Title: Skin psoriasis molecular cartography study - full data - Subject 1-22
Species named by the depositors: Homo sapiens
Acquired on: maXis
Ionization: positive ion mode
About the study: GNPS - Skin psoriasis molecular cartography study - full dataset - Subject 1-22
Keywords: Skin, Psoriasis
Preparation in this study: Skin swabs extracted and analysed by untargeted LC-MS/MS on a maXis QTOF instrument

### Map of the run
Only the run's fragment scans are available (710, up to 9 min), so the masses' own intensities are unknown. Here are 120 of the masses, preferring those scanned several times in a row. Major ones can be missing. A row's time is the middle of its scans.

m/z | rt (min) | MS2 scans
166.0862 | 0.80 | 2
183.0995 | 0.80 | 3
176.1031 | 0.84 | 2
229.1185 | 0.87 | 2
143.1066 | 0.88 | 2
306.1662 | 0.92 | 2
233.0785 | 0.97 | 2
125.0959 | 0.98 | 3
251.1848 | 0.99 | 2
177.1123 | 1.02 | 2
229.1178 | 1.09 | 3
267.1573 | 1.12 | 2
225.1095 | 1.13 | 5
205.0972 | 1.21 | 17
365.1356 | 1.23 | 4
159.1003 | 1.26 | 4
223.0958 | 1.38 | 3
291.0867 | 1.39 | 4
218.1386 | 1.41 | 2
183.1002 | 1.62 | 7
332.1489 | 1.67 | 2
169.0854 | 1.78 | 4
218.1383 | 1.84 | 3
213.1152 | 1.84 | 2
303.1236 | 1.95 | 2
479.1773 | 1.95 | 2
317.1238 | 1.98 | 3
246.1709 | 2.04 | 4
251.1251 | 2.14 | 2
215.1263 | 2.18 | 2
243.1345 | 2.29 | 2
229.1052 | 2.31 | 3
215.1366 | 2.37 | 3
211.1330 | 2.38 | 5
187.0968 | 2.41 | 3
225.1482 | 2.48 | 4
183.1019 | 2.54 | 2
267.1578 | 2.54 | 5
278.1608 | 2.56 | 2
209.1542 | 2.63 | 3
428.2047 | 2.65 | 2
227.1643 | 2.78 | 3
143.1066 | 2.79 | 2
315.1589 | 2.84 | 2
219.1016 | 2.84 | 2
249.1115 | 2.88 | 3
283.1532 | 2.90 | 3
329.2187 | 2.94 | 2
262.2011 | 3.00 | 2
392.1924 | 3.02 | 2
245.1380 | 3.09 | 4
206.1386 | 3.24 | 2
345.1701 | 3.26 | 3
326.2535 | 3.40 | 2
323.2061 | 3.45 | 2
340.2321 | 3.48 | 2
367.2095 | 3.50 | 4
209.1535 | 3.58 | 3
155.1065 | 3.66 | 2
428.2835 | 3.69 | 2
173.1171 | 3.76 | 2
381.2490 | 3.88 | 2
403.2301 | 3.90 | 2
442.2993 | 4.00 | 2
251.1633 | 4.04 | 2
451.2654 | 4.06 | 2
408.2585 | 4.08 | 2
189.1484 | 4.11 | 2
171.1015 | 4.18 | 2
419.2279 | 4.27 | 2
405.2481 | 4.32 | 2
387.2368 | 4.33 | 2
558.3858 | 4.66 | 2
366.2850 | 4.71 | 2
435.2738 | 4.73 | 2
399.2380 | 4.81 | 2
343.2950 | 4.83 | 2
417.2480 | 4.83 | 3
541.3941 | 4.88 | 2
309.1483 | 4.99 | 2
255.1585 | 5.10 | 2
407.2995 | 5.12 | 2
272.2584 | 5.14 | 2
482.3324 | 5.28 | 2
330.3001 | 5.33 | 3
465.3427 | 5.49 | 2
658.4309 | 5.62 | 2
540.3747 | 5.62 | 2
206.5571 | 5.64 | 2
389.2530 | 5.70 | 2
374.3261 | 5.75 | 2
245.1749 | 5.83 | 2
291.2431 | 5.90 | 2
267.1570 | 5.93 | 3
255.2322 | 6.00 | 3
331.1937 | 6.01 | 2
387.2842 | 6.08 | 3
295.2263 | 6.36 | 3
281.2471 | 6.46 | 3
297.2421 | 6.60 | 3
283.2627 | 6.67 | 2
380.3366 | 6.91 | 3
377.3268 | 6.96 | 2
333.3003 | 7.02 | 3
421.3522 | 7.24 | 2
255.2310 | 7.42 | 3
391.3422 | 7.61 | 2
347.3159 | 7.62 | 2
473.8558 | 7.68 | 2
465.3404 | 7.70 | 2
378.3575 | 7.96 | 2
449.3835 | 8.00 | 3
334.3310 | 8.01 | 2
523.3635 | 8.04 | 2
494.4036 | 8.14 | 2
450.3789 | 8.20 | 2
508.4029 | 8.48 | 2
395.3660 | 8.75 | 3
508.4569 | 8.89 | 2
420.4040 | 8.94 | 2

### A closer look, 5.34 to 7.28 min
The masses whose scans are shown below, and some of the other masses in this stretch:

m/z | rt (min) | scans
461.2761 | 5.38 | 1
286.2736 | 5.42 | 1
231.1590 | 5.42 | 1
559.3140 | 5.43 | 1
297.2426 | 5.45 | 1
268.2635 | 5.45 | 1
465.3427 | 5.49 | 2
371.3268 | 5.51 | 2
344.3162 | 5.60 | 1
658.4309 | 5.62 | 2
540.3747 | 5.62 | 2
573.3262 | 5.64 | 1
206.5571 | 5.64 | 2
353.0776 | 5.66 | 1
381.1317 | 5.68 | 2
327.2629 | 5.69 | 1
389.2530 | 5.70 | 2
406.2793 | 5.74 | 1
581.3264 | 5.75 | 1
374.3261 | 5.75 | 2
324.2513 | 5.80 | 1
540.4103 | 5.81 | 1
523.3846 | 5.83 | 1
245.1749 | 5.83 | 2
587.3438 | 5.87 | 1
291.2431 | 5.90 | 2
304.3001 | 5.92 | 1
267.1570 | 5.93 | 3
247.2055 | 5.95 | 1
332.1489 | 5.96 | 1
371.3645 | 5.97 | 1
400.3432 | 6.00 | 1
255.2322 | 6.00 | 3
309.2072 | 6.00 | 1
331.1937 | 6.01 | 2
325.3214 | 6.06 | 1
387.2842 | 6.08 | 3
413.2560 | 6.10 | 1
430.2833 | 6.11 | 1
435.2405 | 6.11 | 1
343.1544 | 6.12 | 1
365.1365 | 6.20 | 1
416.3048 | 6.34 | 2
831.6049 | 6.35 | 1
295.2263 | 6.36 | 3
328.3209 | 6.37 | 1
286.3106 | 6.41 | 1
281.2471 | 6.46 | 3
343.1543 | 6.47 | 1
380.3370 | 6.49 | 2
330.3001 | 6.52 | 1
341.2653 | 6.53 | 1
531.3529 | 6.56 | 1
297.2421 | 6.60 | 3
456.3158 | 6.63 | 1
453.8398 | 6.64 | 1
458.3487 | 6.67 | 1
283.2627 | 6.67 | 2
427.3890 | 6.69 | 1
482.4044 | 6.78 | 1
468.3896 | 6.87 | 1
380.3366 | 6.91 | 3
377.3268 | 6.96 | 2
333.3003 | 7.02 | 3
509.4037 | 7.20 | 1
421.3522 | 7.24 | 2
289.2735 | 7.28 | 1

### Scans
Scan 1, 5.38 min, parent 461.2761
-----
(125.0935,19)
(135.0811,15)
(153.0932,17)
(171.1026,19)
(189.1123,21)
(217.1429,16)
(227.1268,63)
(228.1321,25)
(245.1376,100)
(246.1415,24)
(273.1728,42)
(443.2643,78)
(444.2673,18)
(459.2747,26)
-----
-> C23H41O9+; most likely C23H40O9 as [M+H]+. No structure assigned. Estimated probability 0.93.
Peak assignments:
135.0811: C9H11O+
189.1123: C9H17O4+
217.1429: C11H21O4+
227.1268: C12H19O4+
245.1376: C12H21O5+
443.2643: C23H39O8+ (loss of H2O)

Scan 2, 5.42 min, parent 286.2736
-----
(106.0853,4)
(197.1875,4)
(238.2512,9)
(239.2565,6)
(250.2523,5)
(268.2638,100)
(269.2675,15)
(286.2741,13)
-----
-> Tentatively 1-aminoheptadec-3-ene-1,2-diol, CCCCCCCCCCCCCC=CC(O)C(N)O or a related isomer (C17H35NO2, [M+H]+). Estimated probability 0.51.
Peak assignments:
238.2512: C16H32N+ (loss of CH4O2)
250.2523: C17H32N+ (loss of 2 H2O)
268.2638: C17H34NO+ (loss of H2O)
286.2741: C17H36NO2+ precursor

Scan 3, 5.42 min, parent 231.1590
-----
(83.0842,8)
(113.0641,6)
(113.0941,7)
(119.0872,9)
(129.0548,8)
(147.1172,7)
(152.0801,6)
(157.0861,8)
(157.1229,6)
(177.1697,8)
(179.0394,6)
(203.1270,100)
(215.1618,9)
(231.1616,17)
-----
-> Ion formula probably C12H23O4+. Estimated probability 0.51.
Ranked candidates for C12H22O4 [M+H]+:
Diethyl suberate, CCOC(=O)CCCCCCC(=O)OCC (34%)
diethyl 2-(3-methylbutyl)propanedioate, CCOC(=O)C(CCC(C)C)C(=O)OCC (5%)
other (61%)
Peak assignments:
83.0842: C6H11+
129.0548: C6H9O3+
147.1172: C11H15+
157.0861: C8H13O3+ (loss of C4H10O)
157.1229: C9H17O2+ (loss of C3H6O2)
203.1270: C10H19O4+ (loss of C2H4)

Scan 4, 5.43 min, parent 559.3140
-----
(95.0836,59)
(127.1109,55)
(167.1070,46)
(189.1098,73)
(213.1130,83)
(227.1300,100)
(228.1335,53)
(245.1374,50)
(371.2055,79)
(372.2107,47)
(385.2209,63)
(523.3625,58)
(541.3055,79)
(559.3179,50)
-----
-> Losses from the precursor: H2O to 541.3055. Formula: undetermined. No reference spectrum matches.

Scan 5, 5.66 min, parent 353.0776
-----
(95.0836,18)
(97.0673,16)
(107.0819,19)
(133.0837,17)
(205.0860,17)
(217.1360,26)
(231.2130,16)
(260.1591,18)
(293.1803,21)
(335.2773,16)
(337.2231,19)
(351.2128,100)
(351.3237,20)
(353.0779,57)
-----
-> Ion formula probably C16H15ClN4NaO2+. Much of the strong signal is not assigned to this ion.

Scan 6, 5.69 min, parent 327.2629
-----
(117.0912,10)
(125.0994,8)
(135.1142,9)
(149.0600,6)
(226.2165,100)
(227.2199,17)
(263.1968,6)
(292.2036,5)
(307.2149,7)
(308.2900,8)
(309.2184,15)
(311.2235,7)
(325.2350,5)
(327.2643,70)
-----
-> C18H35N2O3+; most likely C18H34N2O3 as [M+H]+. No structure assigned. This scan alone may not settle the call. Estimated probability 0.79.
Peak assignments:
117.0912: C6H13O2+
149.0600: C9H9O2+
226.2165: C14H28NO+
327.2643: C18H35N2O3+ precursor

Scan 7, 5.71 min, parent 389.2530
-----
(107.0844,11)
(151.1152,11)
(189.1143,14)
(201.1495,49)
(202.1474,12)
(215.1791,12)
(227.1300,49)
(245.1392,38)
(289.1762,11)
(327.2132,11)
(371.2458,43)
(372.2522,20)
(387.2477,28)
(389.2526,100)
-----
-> Ion formula C20H37O7+; adduct and structure open. This scan alone may not settle the call.

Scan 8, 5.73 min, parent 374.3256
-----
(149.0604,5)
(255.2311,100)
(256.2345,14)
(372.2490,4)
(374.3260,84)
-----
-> Tentatively bis(2-hydroxyethyl)-methyl-(2-tetradecanoyloxyethyl)azanium, CCCCCCCCCCCCCC(=O)OCC[N+](C)(CCO)CCO or a related isomer (C21H44NO4, [M]+). Estimated probability 0.51.
Peak assignments:
255.2311: C16H31O2+
374.3260: C21H44NO4+ precursor

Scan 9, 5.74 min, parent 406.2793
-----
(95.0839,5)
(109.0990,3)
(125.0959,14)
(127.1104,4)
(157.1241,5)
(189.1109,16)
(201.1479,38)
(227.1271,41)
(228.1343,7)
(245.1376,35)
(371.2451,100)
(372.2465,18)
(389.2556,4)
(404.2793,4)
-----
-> Ion formula probably C20H40NO7+. Another ion of the same compound would help confirm this.

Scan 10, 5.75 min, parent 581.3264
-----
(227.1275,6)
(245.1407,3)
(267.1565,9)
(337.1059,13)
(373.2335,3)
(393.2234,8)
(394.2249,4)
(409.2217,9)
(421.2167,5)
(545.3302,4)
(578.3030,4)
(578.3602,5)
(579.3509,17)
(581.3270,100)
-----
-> Formula: undetermined. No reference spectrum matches.

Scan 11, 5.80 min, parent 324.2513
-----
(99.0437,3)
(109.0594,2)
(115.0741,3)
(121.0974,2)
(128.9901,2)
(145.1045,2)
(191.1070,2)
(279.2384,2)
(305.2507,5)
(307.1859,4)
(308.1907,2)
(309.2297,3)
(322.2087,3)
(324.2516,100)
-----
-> Ion formula C17H35NNaO3+; adduct and structure open. Another ion of the same compound would help confirm this.

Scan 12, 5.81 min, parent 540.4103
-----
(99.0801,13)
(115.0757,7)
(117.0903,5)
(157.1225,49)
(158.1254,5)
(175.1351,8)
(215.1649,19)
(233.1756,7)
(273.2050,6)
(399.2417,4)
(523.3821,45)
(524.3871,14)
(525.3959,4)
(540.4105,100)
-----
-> C27H58NO9+; most likely C27H54O9 as [M+NH4]+. No structure assigned. Estimated probability 0.93.
Ranked candidates for C27H54O9 [M+NH4]+:
C=CCOCC(C)OCC(C)OCC(C)OCC(C)OCC(C)OCC(C)OCC(C)OCC(C)O (in silico) (14%)
CCC(C)(C)C(=O)OCCCOCCCOCCCOCCCOCCCOCCCOCCCO (8%)
C=CCOC(C)COC(C)COC(C)COC(C)COC(C)COC(C)COC(C)COC(C)CO (in silico) (6%)
other (72%)
Peak assignments:
99.0801: C6H11O+
115.0757: C6H11O2+
117.0903: C6H13O2+
157.1225: C9H17O2+
175.1351: C12H17N+•
215.1649: C12H23O3+
233.1756: C12H25O4+
273.2050: C15H29O4+
523.3821: C27H55O9+ (loss of NH3)
540.4105: C27H58NO9+ precursor

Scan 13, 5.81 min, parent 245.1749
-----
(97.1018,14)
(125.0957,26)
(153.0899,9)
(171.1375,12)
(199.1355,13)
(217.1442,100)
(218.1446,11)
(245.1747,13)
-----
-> [M+H]+ of C13H24O4, probably Diethyl azelate, CCOC(=O)CCCCCCCC(=O)OCC. Estimated probability 0.80. Class: Fatty Acyls.
Ranked candidates for C13H24O4 [M+H]+:
Diethyl azelate, CCOC(=O)CCCCCCCC(=O)OCC (80%)
other (20%)
Peak assignments:
97.1018: C7H13+
125.0957: C8H13O+
171.1375: C10H19O2+ (piece *CCCCCCCC(=O)OCC)
217.1442: C11H21O4+ (loss of C2H4)
245.1747: C13H25O4+ precursor

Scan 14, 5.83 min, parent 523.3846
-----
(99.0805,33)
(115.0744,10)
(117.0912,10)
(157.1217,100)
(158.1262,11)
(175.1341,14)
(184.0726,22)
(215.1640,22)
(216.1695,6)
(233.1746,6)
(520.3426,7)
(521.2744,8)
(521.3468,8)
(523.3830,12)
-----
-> Appears at about the same time as scan 12, and together they fit one molecule, C27H54O9, as [M+NH4]+ there and [M+H]+ here. The ion is then C27H55O9+.
Ranked candidates for C27H54O9 [M+H]+:
C=CCOCC(C)OCC(C)OCC(C)OCC(C)OCC(C)OCC(C)OCC(C)OCC(C)O (in silico) (14%)
C=CCOC(C)COC(C)COC(C)COC(C)COC(C)COC(C)COC(C)COC(C)CO (in silico) (4%)
other (82%)
Peak assignments:
99.0805: C6H11O+
115.0744: C6H11O2+
117.0912: C6H13O2+
157.1217: C9H17O2+
215.1640: C12H23O3+
233.1746: C12H25O4+
523.3830: C27H55O9+ precursor

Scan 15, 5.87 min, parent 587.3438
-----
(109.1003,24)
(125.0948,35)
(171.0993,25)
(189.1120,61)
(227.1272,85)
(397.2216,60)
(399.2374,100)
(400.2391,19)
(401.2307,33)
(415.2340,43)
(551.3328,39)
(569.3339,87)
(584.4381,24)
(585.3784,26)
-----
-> Ion formula probably C30H51O11+.
Peak assignments:
109.1003: C8H13+
125.0948: C8H13O+
189.1120: C9H17O4+
227.1272: C12H19O4+
397.2216: C21H33O7+
399.2374: C21H35O7+
415.2340: C21H35O8+
569.3339: C30H49O10+ (loss of H2O)

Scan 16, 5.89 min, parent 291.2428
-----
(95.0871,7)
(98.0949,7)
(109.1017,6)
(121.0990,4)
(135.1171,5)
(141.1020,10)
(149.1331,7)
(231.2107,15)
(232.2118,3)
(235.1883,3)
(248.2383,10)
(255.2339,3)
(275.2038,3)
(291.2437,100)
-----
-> C18H31N2O+; most likely C18H30N2O as [M+H]+. No structure assigned. This scan alone may not settle the call. Estimated probability 0.75.
Peak assignments:
109.1017: C8H13+
135.1171: C10H15+
141.1020: C7H13N2O+
149.1331: C11H17+
231.2107: C17H27+ (loss of CH4N2O)
248.2383: C17H30N+ (loss of HNCO)
291.2437: C18H31N2O+ precursor

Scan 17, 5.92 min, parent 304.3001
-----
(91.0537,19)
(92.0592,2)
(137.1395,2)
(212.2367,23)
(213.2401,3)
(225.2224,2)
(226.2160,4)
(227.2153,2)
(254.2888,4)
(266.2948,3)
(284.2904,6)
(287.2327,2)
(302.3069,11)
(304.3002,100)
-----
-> Tentatively Benzododecinium, CCCCCCCCCCCC[N+](C)(C)Cc1ccccc1 or a related isomer (C21H38N, [M]+). Estimated probability 0.58. Class: Benzene and substituted derivatives.
Peak assignments:
91.0537: C7H7+
212.2367: C14H30N+ (loss of C7H8)
304.3002: C21H38N+ precursor

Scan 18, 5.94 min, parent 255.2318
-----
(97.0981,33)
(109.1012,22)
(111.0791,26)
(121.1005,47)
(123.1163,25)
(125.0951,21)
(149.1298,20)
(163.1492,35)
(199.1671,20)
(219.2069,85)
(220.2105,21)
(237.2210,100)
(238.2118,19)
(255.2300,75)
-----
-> Ion formula C16H31O2+; adduct and structure open.

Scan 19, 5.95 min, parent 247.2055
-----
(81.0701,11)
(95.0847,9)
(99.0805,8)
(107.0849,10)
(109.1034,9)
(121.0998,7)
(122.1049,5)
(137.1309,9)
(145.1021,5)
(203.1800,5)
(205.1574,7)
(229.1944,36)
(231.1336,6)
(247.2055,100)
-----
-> Ion formula C17H27O+; adduct and structure open. Estimated probability 0.99.
Peak assignments:
81.0701: C6H9+
95.0847: C7H11+
99.0805: C6H11O+
107.0849: C8H11+
121.0998: C9H13+
145.1021: C11H13+
203.1800: C15H23+ (loss of C2H4O)
205.1574: C14H21O+ (loss of C3H6)
229.1944: C17H25+ (loss of H2O)
247.2055: C17H27O+ precursor

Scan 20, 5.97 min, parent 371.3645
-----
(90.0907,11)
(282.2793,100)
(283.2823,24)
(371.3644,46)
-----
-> C22H47N2O2+; most likely C22H47N2O2 as [M]+. No structure assigned. Estimated probability 0.91.
Ranked candidates for C22H47N2O2 [M]+:
CCCCCCCCCCCCCCC(=O)NCCC[N+](C)(C)CCO (24%)
CCCCCCCCCCCCCCCC(=O)NCC[N+](C)(C)CCO (in silico) (15%)
other (61%)
Peak assignments:
90.0907: C4H12NO+
282.2793: C18H36NO+ (loss of C4H11NO)
371.3644: C22H47N2O2+ precursor

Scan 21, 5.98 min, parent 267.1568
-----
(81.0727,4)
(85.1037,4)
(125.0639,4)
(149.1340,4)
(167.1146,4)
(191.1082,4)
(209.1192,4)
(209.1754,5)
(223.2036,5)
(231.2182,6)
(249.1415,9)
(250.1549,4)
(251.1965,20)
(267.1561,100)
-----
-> Formula: undetermined. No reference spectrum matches.

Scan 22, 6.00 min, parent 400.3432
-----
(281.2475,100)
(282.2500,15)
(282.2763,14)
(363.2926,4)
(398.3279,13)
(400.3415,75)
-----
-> Ion formula probably C23H46NO4+. This scan alone may not settle the call. Estimated probability 0.90.
Ranked candidates for C23H46NO4 [M]+:
2-[(3S)-3-acetyloxyhexadecanoyl]oxyethyl-trimethylazanium, CCCCCCCCCCCCCC(CC(=O)OCC[N+](C)(C)C)OC(C)=O (23%)
CCCCCCC=CCCCCCCCC(=O)OCC[N+](C)(CCO)CCO (3%)
other (74%)
Peak assignments:
281.2475: C18H33O2+
400.3415: C23H46NO4+ precursor

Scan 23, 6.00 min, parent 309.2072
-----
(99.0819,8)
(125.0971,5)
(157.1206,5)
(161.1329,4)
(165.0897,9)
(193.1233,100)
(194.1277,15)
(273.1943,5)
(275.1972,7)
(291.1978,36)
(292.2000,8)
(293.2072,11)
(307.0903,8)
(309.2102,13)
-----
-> C18H29O4+; most likely C18H28O4 as [M+H]+. No structure assigned. This scan alone may not settle the call. Estimated probability 0.74.
Peak assignments:
125.0971: C8H13O+
161.1329: C12H17+
165.0897: C10H13O2+
193.1233: C12H17O2+

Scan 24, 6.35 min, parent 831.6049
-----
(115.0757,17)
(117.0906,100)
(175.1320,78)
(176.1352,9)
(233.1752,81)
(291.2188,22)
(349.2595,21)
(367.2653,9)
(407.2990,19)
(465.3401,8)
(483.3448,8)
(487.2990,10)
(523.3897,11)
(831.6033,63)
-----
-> [M+H]+ of C42H86O15, probably CC(O)COC(C)COC(C)COC(C)COC(C)COC(C)COC(C)COC(C)COC(C)COC(C)COC(C)COC(C)COC(C)COC(C)CO. Estimated probability 0.74. Class: Organooxygen compounds.
Ranked candidates for C42H86O15 [M+H]+:
CC(O)COC(C)COC(C)COC(C)COC(C)COC(C)COC(C)COC(C)COC(C)COC(C)COC(C)COC(C)COC(C)COC(C)CO (74%)
other (26%)
Peak assignments:
115.0757: C6H11O2+
117.0906: C6H13O2+
175.1320: C9H19O3+
233.1752: C12H25O4+
349.2595: C18H37O6+
367.2653: C25H35O2+
407.2990: C21H43O7+
465.3401: C24H49O8+
831.6033: C42H87O15+ precursor

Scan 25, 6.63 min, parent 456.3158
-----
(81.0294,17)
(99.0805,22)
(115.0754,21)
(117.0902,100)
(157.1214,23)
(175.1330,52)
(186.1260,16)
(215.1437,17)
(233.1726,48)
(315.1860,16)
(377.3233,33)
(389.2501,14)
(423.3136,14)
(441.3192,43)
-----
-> Candidate ion formulas, none certain: C25H46NO4S+, score 0.11. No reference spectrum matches.

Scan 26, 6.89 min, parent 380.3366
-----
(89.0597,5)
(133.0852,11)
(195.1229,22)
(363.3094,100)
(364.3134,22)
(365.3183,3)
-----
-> [M+NH4]+ of C20H42O5; probably 3,6,9,12-Tetraoxatetracosan-1-ol, CCCCCCCCCCCCOCCOCCOCCOCCO or a near isomer. Estimated probability 0.85. Class: Organooxygen compounds.
Peak assignments:
195.1229: C8H19O5+
363.3094: C20H43O5+ (loss of NH3)

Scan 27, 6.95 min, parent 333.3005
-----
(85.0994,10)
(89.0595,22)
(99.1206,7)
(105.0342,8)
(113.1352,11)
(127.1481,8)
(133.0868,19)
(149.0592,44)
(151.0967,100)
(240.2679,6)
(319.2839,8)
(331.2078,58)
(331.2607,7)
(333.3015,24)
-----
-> C19H41O4+; most likely C19H40O4 as [M+H]+. No structure assigned. Estimated probability 0.90. Class: Organooxygen compounds.
Ranked candidates for C19H40O4 [M+H]+:
2-[2-(2-tridecoxyethoxy)ethoxy]ethanol, CCCCCCCCCCCCCOCCOCCOCCO (38%)
1-[2-[2-(2-hexoxyethoxy)ethoxy]ethoxy]heptane, CCCCCCCOCCOCCOCCOCCCCCC (5%)
2-[2-[2-(2-pentyloctoxy)ethoxy]ethoxy]ethanol, CCCCCCC(CCCCC)COCCOCCOCCO (5%)
2-[2-(2-tridecan-5-yloxyethoxy)ethoxy]ethanol, CCCCCCCCC(CCCC)OCCOCCOCCO (4%)
2-[2-(2-tridecan-6-yloxyethoxy)ethoxy]ethanol, CCCCCCCC(CCCCC)OCCOCCOCCO (3%)
other (45%)
Peak assignments:
127.1481: C9H19+
151.0967: C6H15O4+
319.2839: C18H39O4+ (loss of CH2)
333.3015: C19H41O4+ precursor

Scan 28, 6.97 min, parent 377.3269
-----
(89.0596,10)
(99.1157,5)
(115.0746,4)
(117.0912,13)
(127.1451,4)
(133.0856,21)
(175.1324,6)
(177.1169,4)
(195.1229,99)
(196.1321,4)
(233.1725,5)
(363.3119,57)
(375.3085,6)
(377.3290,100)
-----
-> Candidate ion formulas, none certain: C21H45O5+, score 0.62. Top candidate: [M+H]+ of C21H44O5. Under C21H45O5+: fragment formulas: 363.3119 C20H43O5+, 233.1725 C12H25O4+, 195.1229 C8H19O5+, 175.1324 C9H19O3+, 117.0912 C6H13O2+, 99.1157 C7H15+. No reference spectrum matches.

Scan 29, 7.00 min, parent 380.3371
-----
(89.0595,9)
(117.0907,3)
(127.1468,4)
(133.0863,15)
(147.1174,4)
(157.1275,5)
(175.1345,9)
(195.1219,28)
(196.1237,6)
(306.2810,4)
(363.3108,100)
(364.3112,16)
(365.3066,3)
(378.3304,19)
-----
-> [M+NH4]+ of C20H42O5; probably 3,6,9,12-Tetraoxatetracosan-1-ol, CCCCCCCCCCCCOCCOCCOCCOCCO or a near isomer. Estimated probability 0.80. Class: Organooxygen compounds.
Peak assignments:
147.1174: C11H15+
195.1219: C8H19O5+
363.3108: C20H43O5+ (loss of NH3)

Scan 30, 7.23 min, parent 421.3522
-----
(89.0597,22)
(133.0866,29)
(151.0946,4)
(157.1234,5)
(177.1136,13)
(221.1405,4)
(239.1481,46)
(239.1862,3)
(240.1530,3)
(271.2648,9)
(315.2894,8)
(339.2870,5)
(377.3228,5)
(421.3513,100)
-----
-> C23H49O6+; most likely C23H48O6 as [M+H]+. No structure assigned. Estimated probability 0.92. Class: Organooxygen compounds.
Ranked candidates for C23H48O6 [M+H]+:
2-[2-[2-[2-(2-tridecoxyethoxy)ethoxy]ethoxy]ethoxy]ethanol, CCCCCCCCCCCCCOCCOCCOCCOCCOCCO (46%)
CC(C)CC(C)CC(C)CC(C)COCCOCCOCCOCCOCCO (4%)
CC(C)CC(C)CCCC(C)CCOCCOCCOCCOCCOCCO (3%)
other (47%)
Peak assignments:
239.1481: C10H23O6+
315.2894: C19H39O3+
339.2870: C21H39O3+
377.3228: C21H45O5+ (loss of C2H4O)
421.3513: C23H49O6+ precursor

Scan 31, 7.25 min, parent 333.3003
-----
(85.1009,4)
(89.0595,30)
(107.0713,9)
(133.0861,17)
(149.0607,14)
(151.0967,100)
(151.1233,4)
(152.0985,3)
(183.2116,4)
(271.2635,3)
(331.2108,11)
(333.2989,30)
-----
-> Tentatively 2-[2-(2-tridecoxyethoxy)ethoxy]ethanol, CCCCCCCCCCCCCOCCOCCOCCO or a related isomer (C19H40O4, [M+H]+). Estimated probability 0.51. Class: Organooxygen compounds.
Ranked candidates for C19H40O4 [M+H]+:
2-[2-(2-tridecoxyethoxy)ethoxy]ethanol, CCCCCCCCCCCCCOCCOCCOCCO (41%)
other (59%)
Peak assignments:
85.1009: C6H13+
107.0713: C4H11O3+
151.0967: C6H15O4+
333.2989: C19H41O4+ precursor

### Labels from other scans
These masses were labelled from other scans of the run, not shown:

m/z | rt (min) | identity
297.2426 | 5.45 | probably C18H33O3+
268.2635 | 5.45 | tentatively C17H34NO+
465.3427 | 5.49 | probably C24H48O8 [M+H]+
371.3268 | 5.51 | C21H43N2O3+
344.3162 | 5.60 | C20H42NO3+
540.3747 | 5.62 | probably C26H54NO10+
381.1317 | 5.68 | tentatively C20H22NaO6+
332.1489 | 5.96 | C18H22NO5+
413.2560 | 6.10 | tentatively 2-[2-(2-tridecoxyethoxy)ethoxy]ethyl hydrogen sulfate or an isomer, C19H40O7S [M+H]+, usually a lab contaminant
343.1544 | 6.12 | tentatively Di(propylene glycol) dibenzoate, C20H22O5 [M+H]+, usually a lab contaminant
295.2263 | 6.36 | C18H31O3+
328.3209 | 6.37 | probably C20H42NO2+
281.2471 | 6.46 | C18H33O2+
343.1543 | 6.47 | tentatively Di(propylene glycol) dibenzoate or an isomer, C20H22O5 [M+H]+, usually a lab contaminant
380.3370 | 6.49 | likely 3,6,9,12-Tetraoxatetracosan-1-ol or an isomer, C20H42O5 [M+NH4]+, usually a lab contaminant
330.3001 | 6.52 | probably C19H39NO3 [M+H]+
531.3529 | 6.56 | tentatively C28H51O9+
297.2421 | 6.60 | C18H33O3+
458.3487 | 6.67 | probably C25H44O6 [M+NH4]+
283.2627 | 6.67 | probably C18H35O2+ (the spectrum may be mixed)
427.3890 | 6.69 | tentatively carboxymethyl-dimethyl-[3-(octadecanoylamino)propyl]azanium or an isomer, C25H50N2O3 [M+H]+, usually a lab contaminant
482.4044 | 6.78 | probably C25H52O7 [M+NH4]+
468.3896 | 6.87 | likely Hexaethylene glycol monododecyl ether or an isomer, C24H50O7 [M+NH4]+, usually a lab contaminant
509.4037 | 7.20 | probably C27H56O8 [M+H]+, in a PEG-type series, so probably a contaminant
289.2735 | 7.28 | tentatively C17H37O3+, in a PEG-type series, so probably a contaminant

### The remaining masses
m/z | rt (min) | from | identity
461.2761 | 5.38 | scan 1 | probably C23H40O9 [M+H]+
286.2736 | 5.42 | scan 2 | tentatively 1-aminoheptadec-3-ene-1,2-diol or an isomer, C17H35NO2 [M+H]+
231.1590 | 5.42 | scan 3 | tentatively C12H23O4+
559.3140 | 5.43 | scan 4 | not assigned
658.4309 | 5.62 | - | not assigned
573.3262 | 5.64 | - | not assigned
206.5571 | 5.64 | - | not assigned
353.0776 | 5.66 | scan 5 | tentatively C16H15ClN4NaO2+ (the spectrum may be mixed)
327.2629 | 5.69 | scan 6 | probably C18H34N2O3 [M+H]+
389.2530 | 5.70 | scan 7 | probably C20H37O7+
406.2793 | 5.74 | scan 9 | tentatively C20H40NO7+
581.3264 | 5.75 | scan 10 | not assigned
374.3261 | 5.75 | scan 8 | tentatively bis(2-hydroxyethyl)-methyl-(2-tetradecanoyloxyethyl)azanium or an isomer, C21H44NO4 [M]+, usually a lab contaminant
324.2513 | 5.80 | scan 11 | probably C17H35NNaO3+
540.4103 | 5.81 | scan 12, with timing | probably [M+NH4]+ of the molecule that gives 523.3846 (C27H54O9)
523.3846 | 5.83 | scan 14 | probably C27H54O9 [M+H]+
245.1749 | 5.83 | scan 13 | likely Diethyl azelate, C13H24O4 [M+H]+, usually a lab contaminant
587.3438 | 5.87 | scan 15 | tentatively C30H51O11+
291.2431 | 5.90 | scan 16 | probably C18H30N2O [M+H]+
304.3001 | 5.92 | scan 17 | tentatively Benzododecinium or an isomer, C21H38N [M]+, usually a lab contaminant
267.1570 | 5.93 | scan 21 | not assigned
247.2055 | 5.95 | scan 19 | C17H27O+
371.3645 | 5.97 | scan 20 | probably C22H47N2O2 [M]+
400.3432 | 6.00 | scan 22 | tentatively C23H46NO4+
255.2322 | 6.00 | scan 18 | probably C16H31O2+
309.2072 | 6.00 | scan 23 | probably C18H28O4 [M+H]+
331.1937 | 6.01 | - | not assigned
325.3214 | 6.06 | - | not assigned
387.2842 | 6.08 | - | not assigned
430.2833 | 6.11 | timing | probably [M+NH4]+ of the molecule that gives 413.2560 (C19H40O7S), usually a lab contaminant
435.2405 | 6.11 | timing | probably [M+Na]+ of the molecule that gives 413.2560 (C19H40O7S), usually a lab contaminant
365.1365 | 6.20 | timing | probably [M+Na]+ of the molecule that gives 343.1544 (tentatively Di(propylene glycol) dibenzoate), usually a lab contaminant
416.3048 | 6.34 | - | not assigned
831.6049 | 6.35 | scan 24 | likely CC(O)COC(C)COC(C)COC(C)COC(C)COC(C)COC(C)COC(C)COC(C)COC(C)COC(C)COC(C)COC(C)COC(C)CO, C42H86O15 [M+H]+, usually a lab contaminant
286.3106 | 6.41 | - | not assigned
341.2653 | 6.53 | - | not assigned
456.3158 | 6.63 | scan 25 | not assigned
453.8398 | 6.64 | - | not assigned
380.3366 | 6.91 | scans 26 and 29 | likely 3,6,9,12-Tetraoxatetracosan-1-ol or an isomer, C20H42O5 [M+NH4]+, usually a lab contaminant
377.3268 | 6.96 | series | probably a PEG-type polymer or detergent, one of a series with steps of C2H4O
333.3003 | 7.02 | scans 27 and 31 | tentatively 2-[2-(2-tridecoxyethoxy)ethoxy]ethanol or an isomer, C19H40O4 [M+H]+, usually a lab contaminant
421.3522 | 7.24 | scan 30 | probably C23H48O6 [M+H]+, in a PEG-type series, so probably a contaminant

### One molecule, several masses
- At 5.83 min, 2 masses probably come from one molecule, C27H54O9: 523.3846 [M+H]+ and 540.4103 [M+NH4]+.
- At 6.10 min, 3 masses probably come from one molecule, tentatively 2-[2-(2-tridecoxyethoxy)ethoxy]ethyl hydrogen sulfate or an isomer (C19H40O7S), usually a lab contaminant: 413.2560 [M+H]+, 435.2405 [M+Na]+ and 430.2833 [M+NH4]+.
- At 6.12 min, 2 masses probably come from one molecule, tentatively Di(propylene glycol) dibenzoate (C20H22O5), usually a lab contaminant: 343.1544 [M+H]+ and 365.1365 [M+Na]+.